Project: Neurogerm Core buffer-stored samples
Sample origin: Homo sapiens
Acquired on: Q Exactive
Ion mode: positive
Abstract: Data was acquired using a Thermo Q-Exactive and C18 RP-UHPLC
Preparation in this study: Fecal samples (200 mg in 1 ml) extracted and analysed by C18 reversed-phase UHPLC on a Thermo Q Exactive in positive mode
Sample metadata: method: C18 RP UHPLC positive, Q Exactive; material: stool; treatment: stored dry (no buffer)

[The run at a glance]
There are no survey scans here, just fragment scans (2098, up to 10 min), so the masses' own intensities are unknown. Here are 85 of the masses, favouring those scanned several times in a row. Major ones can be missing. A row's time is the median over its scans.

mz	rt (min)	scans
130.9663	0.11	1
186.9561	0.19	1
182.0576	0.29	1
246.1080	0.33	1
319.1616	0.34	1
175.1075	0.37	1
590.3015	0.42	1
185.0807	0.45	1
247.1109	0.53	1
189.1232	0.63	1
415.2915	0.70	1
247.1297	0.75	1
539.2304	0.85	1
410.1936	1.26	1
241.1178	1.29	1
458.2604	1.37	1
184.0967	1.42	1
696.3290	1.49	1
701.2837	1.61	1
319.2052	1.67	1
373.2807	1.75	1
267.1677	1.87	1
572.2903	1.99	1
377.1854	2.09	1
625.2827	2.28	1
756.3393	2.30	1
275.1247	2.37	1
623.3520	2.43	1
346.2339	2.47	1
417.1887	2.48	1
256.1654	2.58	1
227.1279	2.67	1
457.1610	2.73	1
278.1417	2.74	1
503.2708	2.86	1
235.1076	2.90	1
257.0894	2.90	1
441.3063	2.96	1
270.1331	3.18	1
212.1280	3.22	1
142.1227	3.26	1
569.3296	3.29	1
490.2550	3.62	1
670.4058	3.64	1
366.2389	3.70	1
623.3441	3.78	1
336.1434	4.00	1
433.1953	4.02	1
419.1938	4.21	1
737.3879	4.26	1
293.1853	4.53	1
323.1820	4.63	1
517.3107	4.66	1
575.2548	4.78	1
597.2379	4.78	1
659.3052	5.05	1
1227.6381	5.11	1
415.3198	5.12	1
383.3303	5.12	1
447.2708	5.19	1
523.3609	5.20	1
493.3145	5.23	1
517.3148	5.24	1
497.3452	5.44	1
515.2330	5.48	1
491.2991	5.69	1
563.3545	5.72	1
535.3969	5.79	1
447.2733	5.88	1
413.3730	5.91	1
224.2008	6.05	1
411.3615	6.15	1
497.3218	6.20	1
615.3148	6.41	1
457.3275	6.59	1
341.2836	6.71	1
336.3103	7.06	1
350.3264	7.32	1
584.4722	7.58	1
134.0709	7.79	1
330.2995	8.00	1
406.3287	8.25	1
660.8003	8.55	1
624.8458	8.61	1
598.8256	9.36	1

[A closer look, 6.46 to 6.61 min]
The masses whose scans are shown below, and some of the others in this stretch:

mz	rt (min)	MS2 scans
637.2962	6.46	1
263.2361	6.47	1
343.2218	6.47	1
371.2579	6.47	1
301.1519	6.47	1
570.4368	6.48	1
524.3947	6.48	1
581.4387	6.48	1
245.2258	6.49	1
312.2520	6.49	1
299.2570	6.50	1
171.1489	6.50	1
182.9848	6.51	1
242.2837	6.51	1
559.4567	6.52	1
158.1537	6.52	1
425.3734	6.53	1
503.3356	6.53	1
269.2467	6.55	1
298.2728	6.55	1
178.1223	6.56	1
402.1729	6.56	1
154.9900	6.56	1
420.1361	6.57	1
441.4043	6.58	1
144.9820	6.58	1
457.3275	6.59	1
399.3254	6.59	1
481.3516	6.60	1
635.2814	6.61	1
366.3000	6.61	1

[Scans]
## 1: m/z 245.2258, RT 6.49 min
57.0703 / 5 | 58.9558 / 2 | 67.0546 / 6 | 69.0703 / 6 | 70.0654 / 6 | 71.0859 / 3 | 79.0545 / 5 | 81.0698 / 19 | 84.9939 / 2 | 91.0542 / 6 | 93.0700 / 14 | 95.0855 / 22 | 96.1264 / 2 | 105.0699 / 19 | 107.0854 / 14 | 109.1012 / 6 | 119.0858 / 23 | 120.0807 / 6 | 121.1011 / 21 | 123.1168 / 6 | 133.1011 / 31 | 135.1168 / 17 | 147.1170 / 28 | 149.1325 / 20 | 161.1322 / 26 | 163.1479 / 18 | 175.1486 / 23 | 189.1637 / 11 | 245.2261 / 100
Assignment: The ion is best explained as C18H29+.
Peak assignments: 57.0703 = C4H9+; 67.0546 = C5H7+; 69.0703 = C5H9+; 71.0859 = C5H11+; 79.0545 = C6H7+; 81.0698 = C6H9+; 91.0542 = C7H7+; 93.0700 = C7H9+; 95.0855 = C7H11+; 105.0699 = C8H9+; 107.0854 = C8H11+; 109.1012 = C8H13+; 119.0858 = C9H11+; 121.1011 = C9H13+; 123.1168 = C9H15+; 133.1011 = C10H13+; 135.1168 = C10H15+; 147.1170 = C11H15+; 149.1325 = C11H17+; 161.1322 = C12H17+; 163.1479 = C12H19+; 175.1486 = C13H19+; 189.1637 = C14H21+; 245.2261 = C18H29+ precursor

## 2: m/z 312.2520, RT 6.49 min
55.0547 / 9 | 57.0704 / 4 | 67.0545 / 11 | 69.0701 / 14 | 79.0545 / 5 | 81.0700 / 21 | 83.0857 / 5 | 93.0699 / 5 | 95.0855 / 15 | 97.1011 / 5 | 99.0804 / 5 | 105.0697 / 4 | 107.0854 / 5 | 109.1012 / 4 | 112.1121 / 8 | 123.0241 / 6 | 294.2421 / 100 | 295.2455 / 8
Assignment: Composition C18H34NO3+; not identified further.
Peak assignments: 55.0547 = C4H7+; 57.0704 = C4H9+; 67.0545 = C5H7+; 69.0701 = C5H9+; 79.0545 = C6H7+; 81.0700 = C6H9+; 83.0857 = C6H11+; 93.0699 = C7H9+; 95.0855 = C7H11+; 97.1011 = C7H13+; 99.0804 = C6H11O+; 105.0697 = C8H9+; 107.0854 = C8H11+; 109.1012 = C8H13+; 112.1121 = C7H14N+; 294.2421 = C18H32NO2+

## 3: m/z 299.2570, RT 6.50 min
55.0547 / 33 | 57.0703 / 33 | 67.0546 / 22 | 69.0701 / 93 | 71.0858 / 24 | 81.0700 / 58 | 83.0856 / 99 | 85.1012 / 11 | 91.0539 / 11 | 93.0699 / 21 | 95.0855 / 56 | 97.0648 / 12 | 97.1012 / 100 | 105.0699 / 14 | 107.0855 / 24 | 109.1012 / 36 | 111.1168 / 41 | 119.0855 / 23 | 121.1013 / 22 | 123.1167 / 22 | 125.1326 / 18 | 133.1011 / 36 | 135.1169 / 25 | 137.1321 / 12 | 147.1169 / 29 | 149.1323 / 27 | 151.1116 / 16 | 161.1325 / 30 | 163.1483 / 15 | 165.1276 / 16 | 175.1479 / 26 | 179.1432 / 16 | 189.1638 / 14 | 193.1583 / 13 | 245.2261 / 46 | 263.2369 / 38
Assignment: Composition C18H35O3+; not identified further.
Peak assignments: 55.0547 = C4H7+; 57.0703 = C4H9+; 67.0546 = C5H7+; 69.0701 = C5H9+; 71.0858 = C5H11+; 81.0700 = C6H9+; 83.0856 = C6H11+; 85.1012 = C6H13+; 91.0539 = C7H7+; 93.0699 = C7H9+; 95.0855 = C7H11+; 97.0648 = C6H9O+; 97.1012 = C7H13+; 105.0699 = C8H9+; 107.0855 = C8H11+; 109.1012 = C8H13+; 111.1168 = C8H15+; 119.0855 = C9H11+; 121.1013 = C9H13+; 123.1167 = C9H15+; 125.1326 = C9H17+; 133.1011 = C10H13+; 135.1169 = C10H15+; 137.1321 = C10H17+; 147.1169 = C11H15+; 149.1323 = C11H17+; 151.1116 = C10H15O+; 161.1325 = C12H17+; 163.1483 = C12H19+; 245.2261 = C18H29+; 263.2369 = C18H31O+

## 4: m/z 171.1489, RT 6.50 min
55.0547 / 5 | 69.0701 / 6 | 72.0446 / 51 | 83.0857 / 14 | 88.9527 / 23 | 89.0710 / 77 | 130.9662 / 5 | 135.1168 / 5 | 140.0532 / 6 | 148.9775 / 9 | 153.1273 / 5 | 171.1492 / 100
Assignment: Tentatively 3-Cyclohexyl-1,1-dimethylurea, CN(C)C(=O)NC1CCCCC1 (C9H18N2O, [M+H]+).
Chance of each structure for C9H18N2O [M+H]+: 3-Cyclohexyl-1,1-dimethylurea, CN(C)C(=O)NC1CCCCC1 (54%); none of these (46%)
Peak assignments: 55.0547 = C4H7+; 69.0701 = C5H9+; 72.0446 = C3H6NO+; 83.0857 = C6H11+; 89.0710 = C3H9N2O+; 171.1492 = C9H19N2O+ precursor

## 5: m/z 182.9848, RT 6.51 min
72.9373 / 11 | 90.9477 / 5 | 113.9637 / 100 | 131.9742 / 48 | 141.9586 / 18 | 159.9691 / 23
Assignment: Reads as inorganic or metal-containing ion.

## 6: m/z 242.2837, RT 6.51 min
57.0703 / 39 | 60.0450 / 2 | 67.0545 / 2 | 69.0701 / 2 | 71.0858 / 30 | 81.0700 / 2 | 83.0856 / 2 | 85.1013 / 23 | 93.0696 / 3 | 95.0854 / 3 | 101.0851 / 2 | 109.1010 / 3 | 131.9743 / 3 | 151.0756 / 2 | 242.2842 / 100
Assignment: Composition C16H36N+; not identified further. Class: Organonitrogen compounds.
Peak assignments: 57.0703 = C4H9+; 69.0701 = C5H9+; 71.0858 = C5H11+; 83.0856 = C6H11+; 85.1013 = C6H13+; 242.2842 = C16H36N+ precursor

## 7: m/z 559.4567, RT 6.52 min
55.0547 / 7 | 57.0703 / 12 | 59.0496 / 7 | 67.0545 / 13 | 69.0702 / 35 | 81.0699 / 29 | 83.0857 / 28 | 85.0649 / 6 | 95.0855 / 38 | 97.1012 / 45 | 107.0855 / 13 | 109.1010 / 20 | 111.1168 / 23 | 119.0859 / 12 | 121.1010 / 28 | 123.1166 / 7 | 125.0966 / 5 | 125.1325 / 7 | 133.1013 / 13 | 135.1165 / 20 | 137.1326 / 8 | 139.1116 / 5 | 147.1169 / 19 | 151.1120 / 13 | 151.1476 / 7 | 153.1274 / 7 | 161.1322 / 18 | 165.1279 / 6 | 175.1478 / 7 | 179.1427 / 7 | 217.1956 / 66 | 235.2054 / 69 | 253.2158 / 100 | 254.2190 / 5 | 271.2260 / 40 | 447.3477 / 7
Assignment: Best ion formula, uncertain: C32H63O7+.
Chance of each structure for C32H62O7 [M+H]+: O=C(O)CCCCCCCCC(O)CCCCCCOC(=O)CCCCCCCCC(O)CCCCCCO (7%); O=C(O)CCCCCCCCC(CCCCCCO)OC(=O)CCCCCCCCC(O)CCCCCCO (6%); none of these (87%)
Peak assignments: 55.0547 = C4H7+; 57.0703 = C4H9+; 59.0496 = C3H7O+; 67.0545 = C5H7+; 69.0702 = C5H9+; 81.0699 = C6H9+; 83.0857 = C6H11+; 85.0649 = C5H9O+; 95.0855 = C7H11+; 97.1012 = C7H13+; 107.0855 = C8H11+; 109.1010 = C8H13+; 111.1168 = C8H15+; 119.0859 = C9H11+; 121.1010 = C9H13+; 123.1166 = C9H15+; 125.0966 = C8H13O+; 125.1325 = C9H17+; 133.1013 = C10H13+; 135.1165 = C10H15+; 137.1326 = C10H17+; 139.1116 = C9H15O+; 147.1169 = C11H15+; 151.1120 = C10H15O+; 151.1476 = C11H19+; 153.1274 = C10H17O+; 161.1322 = C12H17+; 165.1279 = C11H17O+; 175.1478 = C13H19+; 179.1427 = C12H19O+; 217.1956 = C16H25+; 235.2054 = C16H27O+; 253.2158 = C16H29O2+; 271.2260 = C16H31O3+

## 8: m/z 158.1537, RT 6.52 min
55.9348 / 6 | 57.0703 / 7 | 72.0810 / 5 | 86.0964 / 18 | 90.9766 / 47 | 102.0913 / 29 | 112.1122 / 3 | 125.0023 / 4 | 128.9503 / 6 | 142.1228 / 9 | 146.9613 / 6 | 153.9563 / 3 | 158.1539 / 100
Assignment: C9H20NO+; most likely C9H19NO as [M+H]+. No structure assigned.
Peak assignments: 57.0703 = C4H9+; 72.0810 = C4H10N+; 86.0964 = C5H12N+; 102.0913 = C5H12NO+; 112.1122 = C7H14N+; 142.1228 = C8H16NO+; 158.1539 = C9H20NO+ precursor

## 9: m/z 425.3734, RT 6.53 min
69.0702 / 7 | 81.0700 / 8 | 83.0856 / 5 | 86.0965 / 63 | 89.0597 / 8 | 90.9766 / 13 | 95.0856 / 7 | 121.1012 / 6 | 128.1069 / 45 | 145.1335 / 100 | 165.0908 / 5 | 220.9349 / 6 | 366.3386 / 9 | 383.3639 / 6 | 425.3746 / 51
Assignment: C25H49N2O3+; most likely C25H48N2O3 as [M+H]+. No structure assigned.
Peak assignments: 69.0702 = C5H9+; 81.0700 = C6H9+; 83.0856 = C6H11+; 86.0965 = C5H12N+; 95.0856 = C7H11+; 121.1012 = C9H13+; 128.1069 = C7H14NO+; 145.1335 = C7H17N2O+; 165.0908 = C10H13O2+; 366.3386 = C23H44NO2+; 383.3639 = C23H47N2O2+; 425.3746 = C25H49N2O3+ precursor

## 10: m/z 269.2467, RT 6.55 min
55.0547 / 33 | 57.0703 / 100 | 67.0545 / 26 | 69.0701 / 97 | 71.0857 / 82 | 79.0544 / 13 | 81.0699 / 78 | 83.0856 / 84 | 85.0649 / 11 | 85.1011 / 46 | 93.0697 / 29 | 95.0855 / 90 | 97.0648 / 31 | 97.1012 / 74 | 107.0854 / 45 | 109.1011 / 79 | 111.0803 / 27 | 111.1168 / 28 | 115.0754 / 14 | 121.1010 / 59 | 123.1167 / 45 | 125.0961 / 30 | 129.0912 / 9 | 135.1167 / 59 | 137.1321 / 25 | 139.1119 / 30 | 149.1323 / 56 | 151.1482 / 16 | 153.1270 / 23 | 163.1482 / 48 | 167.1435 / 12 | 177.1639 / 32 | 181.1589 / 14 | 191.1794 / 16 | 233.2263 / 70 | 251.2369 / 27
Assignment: Composition C17H33O2+; not identified further. Class: Fatty Acyls.
Chance of each structure for C17H34O3 [M+H-H2O]+: methyl 7-hydroxyhexadecanoate, CCCCCCCCCC(O)CCCCCC(=O)OC (7%); methyl 10-hydroxyhexadecanoate, CCCCCCC(O)CCCCCCCCC(=O)OC (7%); methyl 8-hydroxyhexadecanoate, CCCCCCCCC(O)CCCCCCC(=O)OC (6%); methyl 6-hydroxyhexadecanoate, CCCCCCCCCCC(O)CCCCC(=O)OC (5%); methyl 9-hydroxyhexadecanoate, CCCCCCCC(O)CCCCCCCC(=O)OC (3%); none of these (72%)
Peak assignments: 55.0547 = C4H7+; 57.0703 = C4H9+; 67.0545 = C5H7+; 69.0701 = C5H9+; 71.0857 = C5H11+; 79.0544 = C6H7+; 81.0699 = C6H9+; 83.0856 = C6H11+; 85.0649 = C5H9O+; 85.1011 = C6H13+; 93.0697 = C7H9+; 95.0855 = C7H11+; 97.0648 = C6H9O+; 97.1012 = C7H13+; 107.0854 = C8H11+; 109.1011 = C8H13+; 111.0803 = C7H11O+; 111.1168 = C8H15+; 115.0754 = C6H11O2+; 121.1010 = C9H13+; 123.1167 = C9H15+; 125.0961 = C8H13O+; 129.0912 = C7H13O2+; 135.1167 = C10H15+; 137.1321 = C10H17+; 139.1119 = C9H15O+; 151.1482 = C11H19+; 153.1270 = C10H17O+; 167.1435 = C11H19O+; 181.1589 = C12H21O+; 191.1794 = C14H23+; 233.2263 = C17H29+; 251.2369 = C17H31O+

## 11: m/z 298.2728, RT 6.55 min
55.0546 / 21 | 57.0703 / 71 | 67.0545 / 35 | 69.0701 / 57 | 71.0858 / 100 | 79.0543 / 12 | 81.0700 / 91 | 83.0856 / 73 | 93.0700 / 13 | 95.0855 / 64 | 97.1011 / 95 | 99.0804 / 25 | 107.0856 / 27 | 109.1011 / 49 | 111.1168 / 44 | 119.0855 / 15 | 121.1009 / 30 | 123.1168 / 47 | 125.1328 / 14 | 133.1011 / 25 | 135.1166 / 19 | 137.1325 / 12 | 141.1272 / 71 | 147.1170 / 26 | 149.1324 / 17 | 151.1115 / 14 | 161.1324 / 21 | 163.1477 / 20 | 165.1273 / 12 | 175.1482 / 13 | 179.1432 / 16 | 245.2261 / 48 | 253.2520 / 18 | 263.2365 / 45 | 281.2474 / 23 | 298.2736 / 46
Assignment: Composition C18H36NO2+; not identified further. Class: Fatty Acyls.
Peak assignments: 55.0546 = C4H7+; 57.0703 = C4H9+; 67.0545 = C5H7+; 69.0701 = C5H9+; 71.0858 = C5H11+; 79.0543 = C6H7+; 81.0700 = C6H9+; 83.0856 = C6H11+; 93.0700 = C7H9+; 95.0855 = C7H11+; 97.1011 = C7H13+; 99.0804 = C6H11O+; 107.0856 = C8H11+; 109.1011 = C8H13+; 111.1168 = C8H15+; 119.0855 = C9H11+; 121.1009 = C9H13+; 123.1168 = C9H15+; 125.1328 = C9H17+; 133.1011 = C10H13+; 135.1166 = C10H15+; 137.1325 = C10H17+; 141.1272 = C9H17O+; 147.1170 = C11H15+; 149.1324 = C11H17+; 151.1115 = C10H15O+; 161.1324 = C12H17+; 163.1477 = C12H19+; 245.2261 = C18H29+; 253.2520 = C17H33O+; 263.2365 = C18H31O+; 281.2474 = C18H33O2+; 298.2736 = C18H36NO2+ precursor

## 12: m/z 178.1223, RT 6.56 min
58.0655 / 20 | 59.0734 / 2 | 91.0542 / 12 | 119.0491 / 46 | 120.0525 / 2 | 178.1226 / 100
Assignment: Composition C11H16NO+; not identified further. Class: Benzene and substituted derivatives.
Chance of each structure for C11H16NO [M]+: (3-formylphenyl)methyl-trimethylazanium, C[N+](C)(C)Cc1cccc(C=O)c1 (34%); (2-formylphenyl)methyl-trimethylazanium, C[N+](C)(C)Cc1ccccc1C=O (27%); trimethyl(phenacyl)azanium, C[N+](C)(C)CC(=O)c1ccccc1 (16%); (4-formylphenyl)methyl-trimethylazanium, C[N+](C)(C)Cc1ccc(C=O)cc1 (4%); none of these (19%)
Peak assignments: 58.0655 = C3H8N+; 91.0542 = C7H7+; 119.0491 = C8H7O+; 178.1226 = C11H16NO+ precursor

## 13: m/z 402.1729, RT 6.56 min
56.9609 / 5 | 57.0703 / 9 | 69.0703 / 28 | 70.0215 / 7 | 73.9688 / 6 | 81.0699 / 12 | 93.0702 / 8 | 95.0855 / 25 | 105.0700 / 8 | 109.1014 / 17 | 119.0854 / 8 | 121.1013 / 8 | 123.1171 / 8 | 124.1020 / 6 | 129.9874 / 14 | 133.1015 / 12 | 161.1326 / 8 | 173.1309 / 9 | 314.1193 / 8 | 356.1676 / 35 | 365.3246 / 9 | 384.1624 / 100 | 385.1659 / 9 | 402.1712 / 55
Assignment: Precursor loses H2O to 384.1624, CH2O2 to 356.1676. Tentative formulas, best first: C16H29NNaO9+ 0.55; C22H28NO4S+ 0.43. The first would be C16H29NO9 as [M+Na]+. If C16H29NNaO9+: assigned product ions: 384.1624 C16H27NNaO8+, 356.1676 C15H27NNaO7+, 314.1193 C12H21NNaO7+, 161.1326 C12H17+, 133.1015 C10H13+, 123.1171 C9H15+, 121.1013 C9H13+, 119.0854 C9H11+, 109.1014 C8H13+, 105.0700 C8H9+, 95.0855 C7H11+, 93.0702 C7H9+, 81.0699 C6H9+, 69.0703 C5H9+, 57.0703 C4H9+.

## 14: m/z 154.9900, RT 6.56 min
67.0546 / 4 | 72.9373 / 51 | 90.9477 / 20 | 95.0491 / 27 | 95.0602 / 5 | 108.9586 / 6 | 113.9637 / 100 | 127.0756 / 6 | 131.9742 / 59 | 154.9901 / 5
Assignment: Reads as inorganic or metal-containing ion.

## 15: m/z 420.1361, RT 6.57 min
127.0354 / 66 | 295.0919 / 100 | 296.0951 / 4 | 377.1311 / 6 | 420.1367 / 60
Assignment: Likely Dolutegravir, CC1CCOC2Cn3cc(C(=O)NCc4ccc(F)cc4F)c(=O)c(O)c3C(=O)N12 (C20H19F2N3O5, [M+H]+). Class: Pyridines and derivatives.
Chance of each structure for C20H19F2N3O5 [M+H]+: Dolutegravir, CC1CCOC2Cn3cc(C(=O)NCc4ccc(F)cc4F)c(=O)c(O)c3C(=O)N12 (86%); COc1c2n(cc(C(=O)NCc3ccc(F)cc3F)c1=O)CC1OCC(C)N1C2=O (5%); none of these (9%)
Peak assignments: 295.0919 = C19H13F2O+; 377.1311 = C19H19F2N2O4+; 420.1367 = C20H20F2N3O5+ precursor

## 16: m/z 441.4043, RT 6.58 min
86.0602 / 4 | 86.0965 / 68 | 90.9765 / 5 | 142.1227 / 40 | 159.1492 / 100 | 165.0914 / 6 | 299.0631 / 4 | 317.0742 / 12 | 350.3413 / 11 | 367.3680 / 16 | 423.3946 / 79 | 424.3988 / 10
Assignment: C26H53N2O3+; most likely C26H52N2O3 as [M+H]+. No structure assigned.
Peak assignments: 86.0602 = C4H8NO+; 86.0965 = C5H12N+; 142.1227 = C8H16NO+; 159.1492 = C8H19N2O+; 165.0914 = C10H13O2+; 350.3413 = C23H44NO+; 367.3680 = C23H47N2O+; 423.3946 = C26H51N2O2+

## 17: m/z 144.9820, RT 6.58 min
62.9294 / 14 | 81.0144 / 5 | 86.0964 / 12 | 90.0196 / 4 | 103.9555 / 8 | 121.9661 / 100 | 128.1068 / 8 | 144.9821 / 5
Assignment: Reads as inorganic or metal-containing ion.

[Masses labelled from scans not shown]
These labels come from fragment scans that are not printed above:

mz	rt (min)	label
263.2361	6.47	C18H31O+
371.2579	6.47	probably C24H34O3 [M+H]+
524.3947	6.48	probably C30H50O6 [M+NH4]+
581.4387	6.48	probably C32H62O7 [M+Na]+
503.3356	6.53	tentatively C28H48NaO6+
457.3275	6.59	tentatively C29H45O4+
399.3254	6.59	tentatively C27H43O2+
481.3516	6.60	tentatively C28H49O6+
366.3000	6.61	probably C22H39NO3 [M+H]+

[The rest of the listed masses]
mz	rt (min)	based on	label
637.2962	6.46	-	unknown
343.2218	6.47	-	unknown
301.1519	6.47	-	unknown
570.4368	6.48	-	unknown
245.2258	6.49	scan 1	C18H29+
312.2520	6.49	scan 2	C18H34NO3+
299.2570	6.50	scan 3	C18H35O3+
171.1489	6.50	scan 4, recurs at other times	tentatively 3-Cyclohexyl-1,1-dimethylurea, C9H18N2O [M+H]+ (perhaps background, or a peak's tail)
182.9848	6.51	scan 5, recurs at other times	probably an inorganic or metal-containing ion (perhaps background, or a peak's tail)
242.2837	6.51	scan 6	C16H36N+
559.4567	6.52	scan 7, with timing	probably [M+H]+ of the molecule that gives 581.4387 (C32H62O7)
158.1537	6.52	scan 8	probably C9H19NO [M+H]+
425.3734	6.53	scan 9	probably C25H48N2O3 [M+H]+
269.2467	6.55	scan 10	C17H33O2+
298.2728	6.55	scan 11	C18H36NO2+
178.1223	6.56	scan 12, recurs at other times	C11H16NO+ (perhaps background, or a peak's tail)
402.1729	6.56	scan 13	unknown
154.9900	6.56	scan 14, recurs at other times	probably an inorganic or metal-containing ion (perhaps background, or a peak's tail)
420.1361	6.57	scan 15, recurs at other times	likely Dolutegravir, C20H19F2N3O5 [M+H]+ (perhaps background, or a peak's tail)
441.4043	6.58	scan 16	probably C26H52N2O3 [M+H]+
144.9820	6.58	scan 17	probably an inorganic or metal-containing ion
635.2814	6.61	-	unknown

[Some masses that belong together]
- At 6.48 min, 2 masses probably come from one molecule, C32H62O7: 581.4387 [M+Na]+ and 559.4567 [M+H]+.